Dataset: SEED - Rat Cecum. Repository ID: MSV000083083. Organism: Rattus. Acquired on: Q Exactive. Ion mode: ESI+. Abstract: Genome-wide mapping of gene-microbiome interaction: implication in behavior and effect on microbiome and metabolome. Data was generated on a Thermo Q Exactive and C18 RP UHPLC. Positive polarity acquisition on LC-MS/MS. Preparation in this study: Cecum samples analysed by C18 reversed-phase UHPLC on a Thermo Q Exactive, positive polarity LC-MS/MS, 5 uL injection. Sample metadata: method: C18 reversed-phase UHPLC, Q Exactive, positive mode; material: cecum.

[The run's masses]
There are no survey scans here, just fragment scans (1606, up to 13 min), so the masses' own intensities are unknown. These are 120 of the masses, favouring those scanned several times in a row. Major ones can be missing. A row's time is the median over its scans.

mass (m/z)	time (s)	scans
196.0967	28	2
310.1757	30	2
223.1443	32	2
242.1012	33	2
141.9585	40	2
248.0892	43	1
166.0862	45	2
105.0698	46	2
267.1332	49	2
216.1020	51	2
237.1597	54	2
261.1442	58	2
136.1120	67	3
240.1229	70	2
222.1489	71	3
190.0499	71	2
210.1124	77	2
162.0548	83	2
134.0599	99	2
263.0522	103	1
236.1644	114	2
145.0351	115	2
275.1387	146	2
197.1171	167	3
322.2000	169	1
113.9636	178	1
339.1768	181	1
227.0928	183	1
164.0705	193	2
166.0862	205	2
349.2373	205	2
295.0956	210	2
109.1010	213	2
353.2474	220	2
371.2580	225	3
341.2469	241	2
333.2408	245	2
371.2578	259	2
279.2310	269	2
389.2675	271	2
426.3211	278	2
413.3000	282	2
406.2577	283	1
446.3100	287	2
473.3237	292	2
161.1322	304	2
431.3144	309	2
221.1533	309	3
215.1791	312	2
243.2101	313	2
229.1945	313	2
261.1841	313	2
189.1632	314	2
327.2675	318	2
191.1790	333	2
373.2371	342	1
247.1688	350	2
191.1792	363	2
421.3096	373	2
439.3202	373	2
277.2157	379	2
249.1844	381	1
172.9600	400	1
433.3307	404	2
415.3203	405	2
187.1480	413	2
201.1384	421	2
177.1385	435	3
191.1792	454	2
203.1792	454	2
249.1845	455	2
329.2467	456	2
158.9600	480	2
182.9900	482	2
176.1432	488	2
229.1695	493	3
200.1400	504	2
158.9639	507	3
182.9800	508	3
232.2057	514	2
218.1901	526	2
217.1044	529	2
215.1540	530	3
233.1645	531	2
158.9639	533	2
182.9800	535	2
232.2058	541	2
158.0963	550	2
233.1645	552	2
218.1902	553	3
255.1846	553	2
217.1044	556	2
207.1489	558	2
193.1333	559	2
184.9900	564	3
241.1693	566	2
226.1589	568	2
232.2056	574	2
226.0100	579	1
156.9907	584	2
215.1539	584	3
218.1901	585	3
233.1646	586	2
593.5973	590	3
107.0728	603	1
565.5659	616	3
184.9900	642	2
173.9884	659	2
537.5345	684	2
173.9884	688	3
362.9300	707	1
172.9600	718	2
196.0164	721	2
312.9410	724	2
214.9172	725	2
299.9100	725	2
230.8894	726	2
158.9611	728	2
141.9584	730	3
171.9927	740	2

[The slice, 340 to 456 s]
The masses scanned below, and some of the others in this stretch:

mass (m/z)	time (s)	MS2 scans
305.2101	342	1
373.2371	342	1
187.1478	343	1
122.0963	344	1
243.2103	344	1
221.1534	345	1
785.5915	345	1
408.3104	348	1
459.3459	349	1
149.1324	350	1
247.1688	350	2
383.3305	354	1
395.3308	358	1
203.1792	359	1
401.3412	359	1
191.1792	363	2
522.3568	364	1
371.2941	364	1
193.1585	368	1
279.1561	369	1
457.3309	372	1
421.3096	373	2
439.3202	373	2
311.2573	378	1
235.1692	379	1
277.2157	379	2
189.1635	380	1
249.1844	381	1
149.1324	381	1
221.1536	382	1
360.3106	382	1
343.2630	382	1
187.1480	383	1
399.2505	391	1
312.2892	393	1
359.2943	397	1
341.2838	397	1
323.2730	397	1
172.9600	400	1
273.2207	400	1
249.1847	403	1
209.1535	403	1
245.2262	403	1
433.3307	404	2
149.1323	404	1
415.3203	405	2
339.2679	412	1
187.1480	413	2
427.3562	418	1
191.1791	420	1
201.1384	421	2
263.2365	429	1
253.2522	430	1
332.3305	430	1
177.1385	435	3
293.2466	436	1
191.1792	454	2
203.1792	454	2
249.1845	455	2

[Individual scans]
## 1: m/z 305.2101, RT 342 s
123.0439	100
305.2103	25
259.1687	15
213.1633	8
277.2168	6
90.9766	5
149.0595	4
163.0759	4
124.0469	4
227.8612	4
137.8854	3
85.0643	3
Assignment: Ion formula C19H29O3+; adduct and structure open. Another ion of the same compound would help confirm this.
Assigned peaks:
- 123.0439 = C7H7O2+
- 149.0595 = C9H9O2+
- 163.0759 = C10H11O2+
- 213.1633 = C16H21+ (C3H8O3 lost)
- 259.1687 = C17H23O2+ (C2H6O lost)
- 277.2168 = C18H29O2+ (CO lost)
- 305.2103 = precursor

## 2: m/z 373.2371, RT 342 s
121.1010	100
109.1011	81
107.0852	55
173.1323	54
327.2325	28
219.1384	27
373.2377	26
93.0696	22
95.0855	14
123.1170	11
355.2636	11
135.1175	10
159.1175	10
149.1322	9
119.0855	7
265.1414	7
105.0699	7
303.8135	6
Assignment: Ion formula C23H33O4+; adduct and structure open.
Assigned peaks:
- 93.0696 = C7H9+
- 95.0855 = C7H11+
- 105.0699 = C8H9+
- 107.0852 = C8H11+
- 109.1011 = C8H13+
- 119.0855 = C9H11+
- 121.1010 = C9H13+
- 123.1170 = C9H15+
- 135.1175 = C10H15+
- 149.1322 = C11H17+
- 159.1175 = C12H15+
- 173.1323 = C13H17+
- 219.1384 = C14H19O2+
- 327.2325 = C22H31O2+ (CH2O2 lost)
- 373.2377 = precursor

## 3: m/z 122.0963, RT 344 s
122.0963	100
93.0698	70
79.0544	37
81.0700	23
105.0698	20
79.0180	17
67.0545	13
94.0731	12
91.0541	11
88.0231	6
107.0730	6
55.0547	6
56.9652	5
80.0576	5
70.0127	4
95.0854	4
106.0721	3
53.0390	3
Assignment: Ion formula C8H12N+; adduct and structure open.
Assigned peaks:
- 53.0390 = C4H5+ (C4H7N lost)
- 55.0547 = C4H7+ (C4H5N lost)
- 67.0545 = C5H7+ (C3H5N lost)
- 79.0544 = C6H7+ (C2H5N lost)
- 81.0700 = C6H9+ (C2H3N lost)
- 91.0541 = C7H7+ (CH5N lost)
- 93.0698 = C7H9+ (CH3N lost)
- 95.0854 = C7H11+ (HCN lost)
- 105.0698 = C8H9+ (NH3 lost)
- 122.0963 = precursor

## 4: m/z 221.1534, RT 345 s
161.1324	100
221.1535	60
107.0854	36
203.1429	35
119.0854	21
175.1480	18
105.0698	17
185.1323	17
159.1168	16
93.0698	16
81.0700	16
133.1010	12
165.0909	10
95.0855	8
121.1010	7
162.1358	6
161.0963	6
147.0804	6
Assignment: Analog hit: Walleminone | C=C1CC(O)C(O)C(C)C(=O)CC2C1CC2(C)C | [M+H-H2O]+ | delta -14.0157 | -CH2. That gives C14H21O2+. Treat the relationship as a lead only.
Assigned peaks:
- 81.0700 = C6H9+
- 93.0698 = C7H9+
- 95.0855 = C7H11+
- 105.0698 = C8H9+
- 107.0854 = C8H11+
- 119.0854 = C9H11+
- 121.1010 = C9H13+
- 133.1010 = C10H13+ (C4H8O2 lost)
- 147.0804 = C10H11O+ (C4H10O lost)
- 159.1168 = C12H15+ (C2H6O2 lost)
- 161.0963 = C11H13O+ (C3H8O lost)
- 161.1324 = C12H17+ (C2H4O2 lost)
- 165.0909 = C10H13O2+ (C4H8 lost)
- 175.1480 = C13H19+ (CH2O2 lost)
- 185.1323 = C14H17+ (2 H2O lost)
- 203.1429 = C14H19O+ (H2O lost)
- 221.1535 = precursor

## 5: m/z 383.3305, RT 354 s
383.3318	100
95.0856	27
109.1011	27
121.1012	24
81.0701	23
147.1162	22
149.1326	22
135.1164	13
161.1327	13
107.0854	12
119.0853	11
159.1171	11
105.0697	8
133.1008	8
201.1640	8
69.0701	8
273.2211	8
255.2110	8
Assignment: Ion formula C27H43O+; adduct and structure open. Class: Steroids and steroid derivatives.
Assigned peaks:
- 69.0701 = C5H9+
- 81.0701 = C6H9+
- 95.0856 = C7H11+
- 105.0697 = C8H9+
- 107.0854 = C8H11+
- 109.1011 = C8H13+
- 119.0853 = C9H11+
- 121.1012 = C9H13+
- 133.1008 = C10H13+
- 135.1164 = C10H15+
- 147.1162 = C11H15+
- 149.1326 = C11H17+
- 159.1171 = C12H15+
- 161.1327 = C12H17+
- 201.1640 = C15H21+
- 255.2110 = C19H27+
- 273.2211 = C19H29O+
- 383.3318 = precursor

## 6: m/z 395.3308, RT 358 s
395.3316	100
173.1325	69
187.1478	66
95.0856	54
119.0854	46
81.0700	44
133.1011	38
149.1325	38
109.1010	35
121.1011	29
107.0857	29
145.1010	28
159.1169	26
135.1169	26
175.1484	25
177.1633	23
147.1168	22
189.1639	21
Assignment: Ion formula C28H43O+; adduct and structure open.
Assigned peaks:
- 81.0700 = C6H9+
- 95.0856 = C7H11+
- 107.0857 = C8H11+
- 109.1010 = C8H13+
- 119.0854 = C9H11+
- 121.1011 = C9H13+
- 133.1011 = C10H13+
- 135.1169 = C10H15+
- 145.1010 = C11H13+
- 147.1168 = C11H15+
- 149.1325 = C11H17+
- 159.1169 = C12H15+
- 173.1325 = C13H17+
- 175.1484 = C13H19+
- 177.1633 = C13H21+
- 187.1478 = C14H19+
- 189.1639 = C14H21+
- 395.3316 = precursor

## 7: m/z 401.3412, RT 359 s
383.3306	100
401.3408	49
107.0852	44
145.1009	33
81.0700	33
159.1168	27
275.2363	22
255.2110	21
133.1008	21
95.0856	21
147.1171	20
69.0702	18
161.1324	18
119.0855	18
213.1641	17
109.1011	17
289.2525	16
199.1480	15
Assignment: Ion formula C27H45O2+; adduct and structure open. Class: Steroids and steroid derivatives.
Assigned peaks:
- 69.0702 = C5H9+
- 81.0700 = C6H9+
- 95.0856 = C7H11+
- 107.0852 = C8H11+
- 109.1011 = C8H13+
- 119.0855 = C9H11+
- 133.1008 = C10H13+
- 145.1009 = C11H13+
- 147.1171 = C11H15+
- 159.1168 = C12H15+
- 161.1324 = C12H17+
- 199.1480 = C15H19+
- 213.1641 = C16H21+
- 255.2110 = C19H27+
- 275.2363 = C19H31O+
- 289.2525 = C20H33O+
- 383.3306 = C27H43O+ (H2O lost)
- 401.3408 = precursor

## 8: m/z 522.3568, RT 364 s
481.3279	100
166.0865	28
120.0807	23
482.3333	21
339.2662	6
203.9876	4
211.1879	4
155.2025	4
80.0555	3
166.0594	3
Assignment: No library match. Formula: undetermined. Fragments with one fitting formula: 166.0865 C9H12NO2+, 120.0807 C8H10N+. Often a marker: 120.0807 (phenylalanine immonium); isomers are possible.

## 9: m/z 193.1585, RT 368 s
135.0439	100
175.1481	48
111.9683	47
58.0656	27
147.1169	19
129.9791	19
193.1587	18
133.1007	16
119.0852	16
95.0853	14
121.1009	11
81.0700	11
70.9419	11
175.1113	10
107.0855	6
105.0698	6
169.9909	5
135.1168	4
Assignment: C13H21O+; most likely C13H20O as [M+H]+. No structure assigned. Much of the strong signal is not assigned to this ion.

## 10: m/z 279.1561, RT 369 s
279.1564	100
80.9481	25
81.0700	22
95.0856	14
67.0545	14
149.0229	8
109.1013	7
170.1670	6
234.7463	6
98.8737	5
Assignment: Best ion formula, uncertain: C14H24NaO4+. Another ion of the same compound would help confirm this.
Assigned peaks:
- 67.0545 = C5H7+
- 81.0700 = C6H9+
- 95.0856 = C7H11+
- 109.1013 = C8H13+
- 279.1564 = precursor

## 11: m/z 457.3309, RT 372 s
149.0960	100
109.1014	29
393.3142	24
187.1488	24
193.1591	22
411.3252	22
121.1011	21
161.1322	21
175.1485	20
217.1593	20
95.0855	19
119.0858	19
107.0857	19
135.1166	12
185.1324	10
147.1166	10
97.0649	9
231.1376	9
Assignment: C29H45O4+; most likely C29H44O4 as [M+H]+. No structure assigned.
Ranked candidates for C29H44O4 [M+H]+:
- 0.11 30-Norhederagenin, C=C1CCC2(C(=O)O)CCC3(C)C(=CCC4C5(C)CCC(O)C(C)(CO)C5CCC43C)C2C1
- 0.04 CC(C)=CCCC1=C2C(CC3(C)C2CC(O)C2C4(C)CCC(O)C(C)C4CCC23C)OC1=O
- 0.85 not listed
Assigned peaks:
- 95.0855 = C7H11+
- 97.0649 = C6H9O+
- 107.0857 = C8H11+
- 109.1014 = C8H13+
- 119.0858 = C9H11+
- 121.1011 = C9H13+
- 135.1166 = C10H15+
- 147.1166 = C11H15+
- 149.0960 = C10H13O+
- 161.1322 = C12H17+
- 175.1485 = C13H19+
- 185.1324 = C14H17+
- 187.1488 = C14H19+
- 193.1591 = C13H21O+
- 217.1593 = C15H21O+
- 231.1376 = C15H19O2+
- 393.3142 = C28H41O+ (CH2O2 + H2O lost)
- 411.3252 = C28H43O2+ (CH2O2 lost)

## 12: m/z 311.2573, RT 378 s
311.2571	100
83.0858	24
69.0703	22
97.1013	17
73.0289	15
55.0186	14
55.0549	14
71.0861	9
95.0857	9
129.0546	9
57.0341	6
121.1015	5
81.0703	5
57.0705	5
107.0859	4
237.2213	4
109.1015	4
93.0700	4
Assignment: Ion formula C19H35O3+; adduct and structure open.
Assigned peaks:
- 55.0186 = C3H3O+
- 55.0549 = C4H7+
- 57.0341 = C3H5O+
- 57.0705 = C4H9+
- 69.0703 = C5H9+
- 71.0861 = C5H11+
- 73.0289 = C3H5O2+
- 81.0703 = C6H9+
- 83.0858 = C6H11+
- 93.0700 = C7H9+
- 95.0857 = C7H11+
- 97.1013 = C7H13+
- 107.0859 = C8H11+
- 109.1015 = C8H13+
- 121.1015 = C9H13+
- 129.0546 = C6H9O3+
- 237.2213 = C16H29O+ (C3H6O2 lost)
- 311.2571 = precursor

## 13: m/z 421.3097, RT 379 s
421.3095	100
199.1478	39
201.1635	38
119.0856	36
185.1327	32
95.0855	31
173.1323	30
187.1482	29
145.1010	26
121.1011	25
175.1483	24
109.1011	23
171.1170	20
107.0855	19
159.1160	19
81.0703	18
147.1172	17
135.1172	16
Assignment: Ion formula C29H41O2+; adduct and structure open.
Assigned peaks:
- 81.0703 = C6H9+
- 95.0855 = C7H11+
- 107.0855 = C8H11+
- 109.1011 = C8H13+
- 119.0856 = C9H11+
- 121.1011 = C9H13+
- 135.1172 = C10H15+
- 145.1010 = C11H13+
- 147.1172 = C11H15+
- 159.1160 = C12H15+
- 171.1170 = C13H15+
- 173.1323 = C13H17+
- 175.1483 = C13H19+
- 185.1327 = C14H17+
- 187.1482 = C14H19+
- 199.1478 = C15H19+
- 201.1635 = C15H21+
- 421.3095 = precursor

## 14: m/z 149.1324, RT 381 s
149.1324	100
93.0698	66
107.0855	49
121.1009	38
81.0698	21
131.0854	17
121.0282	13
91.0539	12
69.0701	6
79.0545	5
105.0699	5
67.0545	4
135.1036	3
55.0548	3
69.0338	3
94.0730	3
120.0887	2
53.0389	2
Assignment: Ion formula C11H17+; adduct and structure open.
Assigned peaks:
- 55.0548 = C4H7+ (C7H10 lost)
- 67.0545 = C5H7+ (C6H10 lost)
- 69.0701 = C5H9+ (C6H8 lost)
- 79.0545 = C6H7+ (C5H10 lost)
- 81.0698 = C6H9+ (C5H8 lost)
- 91.0539 = C7H7+ (C4H10 lost)
- 93.0698 = C7H9+ (C4H8 lost)
- 105.0699 = C8H9+ (C3H8 lost)
- 107.0855 = C8H11+ (C3H6 lost)
- 121.1009 = C9H13+ (C2H4 lost)
- 149.1324 = precursor

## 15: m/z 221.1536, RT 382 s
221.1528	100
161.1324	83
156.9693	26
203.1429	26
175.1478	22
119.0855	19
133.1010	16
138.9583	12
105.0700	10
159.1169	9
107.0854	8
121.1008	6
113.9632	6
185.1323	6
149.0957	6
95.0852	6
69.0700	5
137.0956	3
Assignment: Ion formula C14H21O2+; adduct and structure open.
Assigned peaks:
- 69.0700 = C5H9+
- 95.0852 = C7H11+
- 105.0700 = C8H9+
- 107.0854 = C8H11+
- 119.0855 = C9H11+
- 121.1008 = C9H13+
- 133.1010 = C10H13+ (C4H8O2 lost)
- 149.0957 = C10H13O+ (C4H8O lost)
- 159.1169 = C12H15+ (C2H6O2 lost)
- 161.1324 = C12H17+ (C2H4O2 lost)
- 175.1478 = C13H19+ (CH2O2 lost)
- 185.1323 = C14H17+ (2 H2O lost)
- 203.1429 = C14H19O+ (H2O lost)
- 221.1528 = precursor

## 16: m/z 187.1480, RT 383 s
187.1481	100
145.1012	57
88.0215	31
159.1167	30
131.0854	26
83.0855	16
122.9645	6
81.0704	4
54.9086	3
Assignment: Ion formula C14H19+; adduct and structure open.
Assigned peaks:
- 81.0704 = C6H9+
- 83.0855 = C6H11+
- 131.0854 = C10H11+ (C4H8 lost)
- 145.1012 = C11H13+ (C3H6 lost)
- 159.1167 = C12H15+ (C2H4 lost)
- 187.1481 = precursor

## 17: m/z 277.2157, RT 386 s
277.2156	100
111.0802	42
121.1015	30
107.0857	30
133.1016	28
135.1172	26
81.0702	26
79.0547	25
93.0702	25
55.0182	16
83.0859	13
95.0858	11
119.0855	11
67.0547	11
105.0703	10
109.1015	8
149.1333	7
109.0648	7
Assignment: Ion formula C18H29O2+; adduct and structure open.
Assigned peaks:
- 55.0182 = C3H3O+
- 67.0547 = C5H7+
- 79.0547 = C6H7+
- 81.0702 = C6H9+
- 83.0859 = C6H11+
- 93.0702 = C7H9+
- 95.0858 = C7H11+
- 105.0703 = C8H9+
- 107.0857 = C8H11+
- 109.0648 = C7H9O+
- 109.1015 = C8H13+
- 111.0802 = C7H11O+
- 119.0855 = C9H11+
- 121.1015 = C9H13+
- 133.1016 = C10H13+
- 135.1172 = C10H15+
- 149.1333 = C11H17+
- 277.2156 = precursor

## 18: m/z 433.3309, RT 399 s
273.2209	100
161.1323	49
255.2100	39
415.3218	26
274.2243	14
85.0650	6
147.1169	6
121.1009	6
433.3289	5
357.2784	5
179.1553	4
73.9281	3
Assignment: Ion formula C27H45O4+; adduct and structure open.
Assigned peaks:
- 85.0650 = C5H9O+
- 121.1009 = C9H13+
- 147.1169 = C11H15+
- 161.1323 = C12H17+
- 255.2100 = C19H27+
- 273.2209 = C19H29O+
- 357.2784 = C24H37O2+ (C3H8O2 lost)
- 415.3218 = C27H43O3+ (H2O lost)
- 433.3289 = precursor

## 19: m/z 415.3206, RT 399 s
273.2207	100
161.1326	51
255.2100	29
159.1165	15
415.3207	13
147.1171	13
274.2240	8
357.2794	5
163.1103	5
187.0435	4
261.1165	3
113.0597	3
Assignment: Ion formula C27H43O3+; adduct and structure open.
Assigned peaks:
- 147.1171 = C11H15+
- 159.1165 = C12H15+
- 161.1326 = C12H17+
- 255.2100 = C19H27+
- 273.2207 = C19H29O+
- 357.2794 = C24H37O2+ (C3H6O lost)
- 415.3207 = precursor

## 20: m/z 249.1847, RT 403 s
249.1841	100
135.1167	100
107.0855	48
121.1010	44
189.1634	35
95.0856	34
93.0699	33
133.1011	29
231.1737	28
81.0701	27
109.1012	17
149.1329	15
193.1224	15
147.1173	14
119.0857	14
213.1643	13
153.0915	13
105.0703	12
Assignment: Ion formula C16H25O2+; adduct and structure open.
Assigned peaks:
- 81.0701 = C6H9+
- 93.0699 = C7H9+
- 95.0856 = C7H11+
- 105.0703 = C8H9+
- 107.0855 = C8H11+
- 109.1012 = C8H13+
- 119.0857 = C9H11+
- 121.1010 = C9H13+
- 133.1011 = C10H13+
- 135.1167 = C10H15+
- 147.1173 = C11H15+
- 149.1329 = C11H17+
- 153.0915 = C9H13O2+ (C7H12 lost)
- 189.1634 = C14H21+ (C2H4O2 lost)
- 193.1224 = C12H17O2+ (C4H8 lost)
- 213.1643 = C16H21+ (2 H2O lost)
- 231.1737 = C16H23O+ (H2O lost)
- 249.1841 = precursor

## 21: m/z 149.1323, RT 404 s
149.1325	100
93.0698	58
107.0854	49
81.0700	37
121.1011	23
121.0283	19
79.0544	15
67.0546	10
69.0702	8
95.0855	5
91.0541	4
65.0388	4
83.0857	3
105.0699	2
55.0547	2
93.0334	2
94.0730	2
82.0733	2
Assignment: Ion formula C11H17+; adduct and structure open.
Assigned peaks:
- 55.0547 = C4H7+ (C7H10 lost)
- 65.0388 = C5H5+ (C6H12 lost)
- 67.0546 = C5H7+ (C6H10 lost)
- 69.0702 = C5H9+ (C6H8 lost)
- 79.0544 = C6H7+ (C5H10 lost)
- 81.0700 = C6H9+ (C5H8 lost)
- 83.0857 = C6H11+ (C5H6 lost)
- 91.0541 = C7H7+ (C4H10 lost)
- 93.0698 = C7H9+ (C4H8 lost)
- 95.0855 = C7H11+ (C4H6 lost)
- 105.0699 = C8H9+ (C3H8 lost)
- 107.0854 = C8H11+ (C3H6 lost)
- 121.1011 = C9H13+ (C2H4 lost)
- 149.1325 = precursor

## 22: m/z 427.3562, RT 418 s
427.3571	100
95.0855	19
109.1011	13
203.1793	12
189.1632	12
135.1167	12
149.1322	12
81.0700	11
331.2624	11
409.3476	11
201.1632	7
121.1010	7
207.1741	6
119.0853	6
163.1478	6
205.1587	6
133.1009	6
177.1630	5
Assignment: Ion formula C29H47O2+; adduct and structure open.
Ranked candidates for C29H46O2 [M+H]+:
- 0.09 CC1(C)CCC2(O)CCC3(C)C(=CCC4C5(C)CCC(=O)C(C)(C)C5CCC43C)C2C1
- 0.08 CC1C(=O)CCC2(C)C1CCC1(C)C2CCC2C3C4OCC3(CCC4(C)C)CCC21C
- 0.07 CC1(C)CCC23CCC4(C)C(CCC5C6(C)CCC(=O)C(C)(C)C6CCC54C)C2C1O3
- 0.06 CC1(C)CCC2CCC3(C)C(C(=O)CC4C5(C)CCC(=O)C(C)(C)C5CCC43C)C2C1
- 0.70 not listed
Assigned peaks:
- 81.0700 = C6H9+
- 95.0855 = C7H11+
- 109.1011 = C8H13+
- 119.0853 = C9H11+
- 121.1010 = C9H13+
- 133.1009 = C10H13+
- 135.1167 = C10H15+
- 149.1322 = C11H17+
- 163.1478 = C12H19+
- 177.1630 = C13H21+
- 189.1632 = C14H21+
- 201.1632 = C15H21+
- 203.1793 = C15H23+
- 205.1587 = C14H21O+
- 207.1741 = C14H23O+
- 331.2624 = C22H35O2+ (C7H12 lost)
- 409.3476 = C29H45O+ (H2O lost)
- 427.3571 = precursor

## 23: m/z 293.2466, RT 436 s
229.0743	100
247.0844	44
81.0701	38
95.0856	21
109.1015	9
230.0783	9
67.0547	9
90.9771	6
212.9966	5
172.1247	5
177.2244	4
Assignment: Ion formula C19H33O2+; adduct and structure open. A better scan would help confirm this. Much of the strong signal is not assigned to this ion.

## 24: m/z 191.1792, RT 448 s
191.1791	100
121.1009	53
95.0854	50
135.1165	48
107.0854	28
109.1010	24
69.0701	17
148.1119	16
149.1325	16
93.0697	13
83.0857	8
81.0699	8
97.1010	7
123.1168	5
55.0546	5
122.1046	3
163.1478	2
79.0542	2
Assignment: Ion formula C14H23+; adduct and structure open.
Assigned peaks:
- 55.0546 = C4H7+
- 69.0701 = C5H9+
- 81.0699 = C6H9+
- 83.0857 = C6H11+
- 93.0697 = C7H9+ (C7H14 lost)
- 95.0854 = C7H11+ (C7H12 lost)
- 97.1010 = C7H13+ (C7H10 lost)
- 107.0854 = C8H11+ (C6H12 lost)
- 109.1010 = C8H13+ (C6H10 lost)
- 121.1009 = C9H13+ (C5H10 lost)
- 123.1168 = C9H15+ (C5H8 lost)
- 135.1165 = C10H15+ (C4H8 lost)
- 149.1325 = C11H17+ (C3H6 lost)
- 191.1791 = precursor

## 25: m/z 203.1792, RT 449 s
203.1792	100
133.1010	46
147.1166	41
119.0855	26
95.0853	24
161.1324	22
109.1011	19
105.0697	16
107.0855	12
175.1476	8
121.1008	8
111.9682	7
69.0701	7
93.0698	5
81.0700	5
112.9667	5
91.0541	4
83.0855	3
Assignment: Ion formula C15H23+; adduct and structure open.
Assigned peaks:
- 69.0701 = C5H9+
- 81.0700 = C6H9+
- 83.0855 = C6H11+
- 91.0541 = C7H7+
- 93.0698 = C7H9+
- 95.0853 = C7H11+
- 105.0697 = C8H9+ (C7H14 lost)
- 107.0855 = C8H11+ (C7H12 lost)
- 109.1011 = C8H13+ (C7H10 lost)
- 119.0855 = C9H11+ (C6H12 lost)
- 121.1008 = C9H13+ (C6H10 lost)
- 133.1010 = C10H13+ (C5H10 lost)
- 147.1166 = C11H15+ (C4H8 lost)
- 161.1324 = C12H17+ (C3H6 lost)
- 175.1476 = C13H19+ (C2H4 lost)
- 203.1792 = precursor

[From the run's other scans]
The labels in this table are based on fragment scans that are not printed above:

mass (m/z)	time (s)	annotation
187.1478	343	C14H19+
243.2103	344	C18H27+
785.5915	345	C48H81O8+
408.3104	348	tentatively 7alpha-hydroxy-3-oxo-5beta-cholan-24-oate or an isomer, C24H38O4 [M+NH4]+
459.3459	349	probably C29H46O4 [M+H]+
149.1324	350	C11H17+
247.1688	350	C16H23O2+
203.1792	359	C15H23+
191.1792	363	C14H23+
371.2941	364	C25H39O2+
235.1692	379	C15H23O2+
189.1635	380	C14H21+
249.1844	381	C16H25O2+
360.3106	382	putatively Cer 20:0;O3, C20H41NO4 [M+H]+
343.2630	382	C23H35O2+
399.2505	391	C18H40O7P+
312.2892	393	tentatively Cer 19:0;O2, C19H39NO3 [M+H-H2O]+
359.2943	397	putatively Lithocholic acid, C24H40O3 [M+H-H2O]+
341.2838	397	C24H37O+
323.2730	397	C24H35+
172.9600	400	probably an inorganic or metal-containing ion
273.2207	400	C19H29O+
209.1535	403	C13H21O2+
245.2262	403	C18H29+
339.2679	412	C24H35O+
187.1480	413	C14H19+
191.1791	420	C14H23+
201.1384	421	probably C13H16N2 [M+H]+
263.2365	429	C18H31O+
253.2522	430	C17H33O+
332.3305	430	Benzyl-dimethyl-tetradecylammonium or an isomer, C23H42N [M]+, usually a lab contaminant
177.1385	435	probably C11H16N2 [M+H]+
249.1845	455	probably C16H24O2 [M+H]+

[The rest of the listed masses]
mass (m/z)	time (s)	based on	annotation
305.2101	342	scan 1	probably C19H29O3+
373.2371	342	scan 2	C23H33O4+
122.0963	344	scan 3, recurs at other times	C8H12N+ (perhaps background, or a peak's tail)
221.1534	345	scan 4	C14H21O2+
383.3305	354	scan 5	C27H43O+
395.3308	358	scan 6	C28H43O+
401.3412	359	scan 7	C27H45O2+
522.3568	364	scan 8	not assigned
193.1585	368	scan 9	probably C13H20O [M+H]+ (the spectrum may be mixed)
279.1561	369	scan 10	tentatively C14H24NaO4+
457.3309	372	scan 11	probably C29H44O4 [M+H]+
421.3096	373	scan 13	C29H41O2+
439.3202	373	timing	probably [M+H-H2O]+ of the molecule that gives 457.3309 (C29H44O4)
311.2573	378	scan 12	C19H35O3+
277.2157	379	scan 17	C18H29O2+
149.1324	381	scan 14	C11H17+
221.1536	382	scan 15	C14H21O2+
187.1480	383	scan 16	C14H19+
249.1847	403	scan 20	C16H25O2+
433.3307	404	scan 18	C27H45O4+
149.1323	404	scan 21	C11H17+
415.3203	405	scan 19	C27H43O3+
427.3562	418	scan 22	C29H47O2+
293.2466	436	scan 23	probably C19H33O2+ (the spectrum may be mixed)
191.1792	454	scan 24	C14H23+
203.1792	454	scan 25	C15H23+

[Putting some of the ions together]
- At 372 s, 2 masses probably come from one molecule, C29H44O4: 457.3309 [M+H]+ and 439.3202 [M+H-H2O]+.